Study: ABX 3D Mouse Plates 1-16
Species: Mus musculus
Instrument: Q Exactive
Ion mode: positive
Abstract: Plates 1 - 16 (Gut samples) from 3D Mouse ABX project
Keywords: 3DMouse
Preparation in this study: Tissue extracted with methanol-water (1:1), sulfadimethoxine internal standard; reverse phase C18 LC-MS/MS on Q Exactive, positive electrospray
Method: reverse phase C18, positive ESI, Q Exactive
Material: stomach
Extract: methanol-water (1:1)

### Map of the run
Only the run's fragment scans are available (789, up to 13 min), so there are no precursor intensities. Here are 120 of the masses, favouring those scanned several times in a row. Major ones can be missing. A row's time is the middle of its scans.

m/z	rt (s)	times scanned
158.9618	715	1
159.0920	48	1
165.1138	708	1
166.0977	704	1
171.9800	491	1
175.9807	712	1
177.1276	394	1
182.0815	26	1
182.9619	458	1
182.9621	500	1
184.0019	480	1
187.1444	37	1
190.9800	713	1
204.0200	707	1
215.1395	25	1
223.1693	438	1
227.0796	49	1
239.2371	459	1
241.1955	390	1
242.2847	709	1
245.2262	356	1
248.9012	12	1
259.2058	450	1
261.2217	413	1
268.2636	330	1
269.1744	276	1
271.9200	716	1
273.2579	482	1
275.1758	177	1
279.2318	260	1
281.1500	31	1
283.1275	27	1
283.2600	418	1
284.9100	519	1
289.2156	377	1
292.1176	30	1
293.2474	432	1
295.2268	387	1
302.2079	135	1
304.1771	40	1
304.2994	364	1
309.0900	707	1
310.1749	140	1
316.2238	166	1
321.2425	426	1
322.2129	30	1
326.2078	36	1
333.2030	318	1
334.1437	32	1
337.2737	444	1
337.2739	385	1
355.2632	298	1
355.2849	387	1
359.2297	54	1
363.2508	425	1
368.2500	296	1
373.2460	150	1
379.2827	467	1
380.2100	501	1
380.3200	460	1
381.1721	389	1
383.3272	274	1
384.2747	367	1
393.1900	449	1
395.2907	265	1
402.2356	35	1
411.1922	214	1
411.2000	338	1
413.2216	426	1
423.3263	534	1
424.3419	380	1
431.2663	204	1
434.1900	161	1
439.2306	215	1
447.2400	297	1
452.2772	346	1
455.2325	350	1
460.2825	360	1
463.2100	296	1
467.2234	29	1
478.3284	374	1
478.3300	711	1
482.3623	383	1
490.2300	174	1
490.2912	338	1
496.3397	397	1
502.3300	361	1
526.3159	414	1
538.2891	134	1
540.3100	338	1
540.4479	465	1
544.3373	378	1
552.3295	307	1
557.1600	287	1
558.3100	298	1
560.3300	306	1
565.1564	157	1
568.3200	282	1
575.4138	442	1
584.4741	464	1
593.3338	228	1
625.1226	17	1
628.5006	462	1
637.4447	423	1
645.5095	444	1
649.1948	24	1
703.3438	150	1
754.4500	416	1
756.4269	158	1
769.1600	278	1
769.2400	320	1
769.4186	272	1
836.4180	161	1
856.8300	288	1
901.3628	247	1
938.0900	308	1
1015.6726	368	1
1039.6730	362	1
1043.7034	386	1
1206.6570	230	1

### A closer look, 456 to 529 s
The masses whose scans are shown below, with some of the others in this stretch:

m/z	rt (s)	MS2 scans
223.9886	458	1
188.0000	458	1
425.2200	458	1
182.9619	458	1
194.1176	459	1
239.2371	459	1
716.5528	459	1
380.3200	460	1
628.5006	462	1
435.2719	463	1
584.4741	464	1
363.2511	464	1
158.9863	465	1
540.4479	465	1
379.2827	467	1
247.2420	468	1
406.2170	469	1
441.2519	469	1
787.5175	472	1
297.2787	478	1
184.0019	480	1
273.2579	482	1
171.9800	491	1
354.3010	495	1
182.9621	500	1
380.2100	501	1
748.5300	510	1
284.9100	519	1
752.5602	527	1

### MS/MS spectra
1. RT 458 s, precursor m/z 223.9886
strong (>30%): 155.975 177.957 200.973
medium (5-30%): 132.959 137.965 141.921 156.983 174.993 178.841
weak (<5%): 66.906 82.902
Reads as inorganic or metal-containing ion. (p = 0.80)

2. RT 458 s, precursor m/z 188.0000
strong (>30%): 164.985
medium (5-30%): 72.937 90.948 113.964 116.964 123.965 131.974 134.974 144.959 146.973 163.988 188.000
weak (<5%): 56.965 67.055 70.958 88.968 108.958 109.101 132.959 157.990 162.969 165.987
Reads as inorganic or metal-containing ion. (p = 0.80)

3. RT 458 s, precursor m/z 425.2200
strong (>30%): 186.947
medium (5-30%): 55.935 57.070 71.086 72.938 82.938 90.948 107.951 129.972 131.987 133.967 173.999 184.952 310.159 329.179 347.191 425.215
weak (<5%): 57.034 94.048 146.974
Small ions: 71.086 C5H11+, 57.070 C4H9+. No formula scored well. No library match.

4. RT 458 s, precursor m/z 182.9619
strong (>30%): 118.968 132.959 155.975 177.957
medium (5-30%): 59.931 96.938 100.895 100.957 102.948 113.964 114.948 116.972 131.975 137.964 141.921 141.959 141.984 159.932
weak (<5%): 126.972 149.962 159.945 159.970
Reads as inorganic or metal-containing ion. (p = 0.80)

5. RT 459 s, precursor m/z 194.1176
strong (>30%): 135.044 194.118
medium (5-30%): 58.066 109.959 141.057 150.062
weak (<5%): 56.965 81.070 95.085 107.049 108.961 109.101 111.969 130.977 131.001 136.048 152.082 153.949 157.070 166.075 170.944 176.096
Ion C11H16NO2+, likely [M+H]+ of C11H15NO2; structure open. This scan alone may not settle the call. (p = 0.81).
Structure candidates for C11H15NO2 [M+H]+, most likely first:
  Butyl 4-aminobenzoate, CCCCOC(=O)c1ccc(N)cc1 0.29
  pentyl pyridine-4-carboxylate, CCCCCOC(=O)c1ccncc1 0.04
  something else 0.67
Peaks:
  58.066 C3H8N+
  135.044 C8H7O2+ (loss of C3H9N)
  194.118 C11H16NO2+ precursor

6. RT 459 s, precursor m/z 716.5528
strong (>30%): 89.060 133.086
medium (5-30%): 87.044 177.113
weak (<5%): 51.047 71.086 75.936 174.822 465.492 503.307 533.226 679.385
Ion C36H78NO12+, likely [M+NH4]+ of C36H74O12; structure open. (p = 0.75).
Structure candidates for C36H74O12 [M+NH4]+, most likely first:
  CCCCCCCCCCCCCCOCCOCCOCCOCCOCCOCCOCCOCCOCCOCCOCCO 0.46
  something else 0.54
Peaks:
  87.044 C4H7O2+
  89.060 C4H9O2+
  133.086 C6H13O3+
  177.113 C8H17O4+
  503.307 C22H47O12+

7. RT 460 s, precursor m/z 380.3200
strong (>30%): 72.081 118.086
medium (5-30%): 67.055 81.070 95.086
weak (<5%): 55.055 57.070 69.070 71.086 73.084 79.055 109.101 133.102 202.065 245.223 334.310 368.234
Small ions: 118.086 C5H12NO2+, 95.086 C7H11+, 81.070 C6H9+, 72.081 C4H10N+, 67.055 C5H7+. No formula scored well. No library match.

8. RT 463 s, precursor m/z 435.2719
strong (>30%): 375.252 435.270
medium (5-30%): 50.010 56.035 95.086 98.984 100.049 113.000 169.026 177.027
Best ion formula, uncertain: C23H40NaO6+. (p = 0.85).
Peaks:
  95.086 C7H11+
  375.252 C21H36NaO4+ (loss of C2H4O2)
  435.270 C23H40NaO6+ precursor

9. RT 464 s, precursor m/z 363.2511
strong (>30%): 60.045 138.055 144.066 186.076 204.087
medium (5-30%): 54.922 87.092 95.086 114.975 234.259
Small ions: 144.066 C6H10NO3+, 95.086 C7H11+, 87.092 C4H11N2+, 60.045 C2H6NO+. No formula scored well. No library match.

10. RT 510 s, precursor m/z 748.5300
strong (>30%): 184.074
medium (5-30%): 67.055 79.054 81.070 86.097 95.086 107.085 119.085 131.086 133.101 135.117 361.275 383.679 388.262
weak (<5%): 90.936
Best ion formula, uncertain: C43H75NO7P+. This scan alone may not settle the call. (p = 0.82).
Peaks:
  67.055 C5H7+
  79.054 C6H7+
  81.070 C6H9+
  86.097 C5H12N+
  95.086 C7H11+
  107.085 C8H11+
  119.085 C9H11+
  131.086 C10H11+
  133.101 C10H13+
  135.117 C10H15+
  184.074 C5H15NO4P+
  361.275 C23H37O3+

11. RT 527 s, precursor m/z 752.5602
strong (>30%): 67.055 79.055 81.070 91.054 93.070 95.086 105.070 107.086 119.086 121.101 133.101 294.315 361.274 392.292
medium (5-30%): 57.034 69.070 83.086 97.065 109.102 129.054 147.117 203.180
Level 3: C43H78NO7P | [M+H]+ | PE O-38:5 or isomer.
Peaks:
  91.054 C7H7+
  93.070 C7H9+
  95.086 C7H11+
  97.065 C6H9O+
  105.070 C8H9+
  107.086 C8H11+
  109.102 C8H13+
  119.086 C9H11+
  121.101 C9H13+
  129.054 C6H9O3+
  133.101 C10H13+
  147.117 C11H15+
  203.180 C15H23+
  294.315 C20H40N+
  361.274 C23H37O3+
  392.292 C20H43NO4P+

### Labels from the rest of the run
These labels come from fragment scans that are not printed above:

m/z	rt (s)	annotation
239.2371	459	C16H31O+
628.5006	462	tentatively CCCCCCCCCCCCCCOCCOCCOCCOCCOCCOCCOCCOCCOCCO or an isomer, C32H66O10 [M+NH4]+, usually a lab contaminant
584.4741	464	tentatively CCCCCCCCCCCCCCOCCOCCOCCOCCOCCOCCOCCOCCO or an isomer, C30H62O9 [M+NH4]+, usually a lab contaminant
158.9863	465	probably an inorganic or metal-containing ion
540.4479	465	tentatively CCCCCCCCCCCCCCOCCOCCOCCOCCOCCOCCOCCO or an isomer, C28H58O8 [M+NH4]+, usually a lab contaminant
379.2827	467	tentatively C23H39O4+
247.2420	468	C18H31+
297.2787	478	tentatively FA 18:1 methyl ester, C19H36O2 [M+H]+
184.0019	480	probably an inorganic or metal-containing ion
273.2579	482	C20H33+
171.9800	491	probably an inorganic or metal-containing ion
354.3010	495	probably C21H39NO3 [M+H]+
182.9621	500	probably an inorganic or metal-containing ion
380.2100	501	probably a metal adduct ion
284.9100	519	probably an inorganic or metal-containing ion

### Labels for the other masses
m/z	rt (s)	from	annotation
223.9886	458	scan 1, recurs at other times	probably an inorganic or metal-containing ion (perhaps background, or a peak's tail)
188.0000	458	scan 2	probably an inorganic or metal-containing ion
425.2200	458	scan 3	unassigned
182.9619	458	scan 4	probably an inorganic or metal-containing ion
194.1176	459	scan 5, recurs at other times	probably C11H15NO2 [M+H]+ (perhaps background, or a peak's tail)
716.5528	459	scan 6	probably C36H74O12 [M+NH4]+, in a PEG-type series, so probably a contaminant
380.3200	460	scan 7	unassigned
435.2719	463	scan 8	tentatively C23H40NaO6+
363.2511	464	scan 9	unassigned
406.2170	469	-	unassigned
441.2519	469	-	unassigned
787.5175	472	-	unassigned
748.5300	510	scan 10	tentatively C43H75NO7P+
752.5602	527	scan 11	tentatively PE O-38:5 or an isomer, C43H78NO7P [M+H]+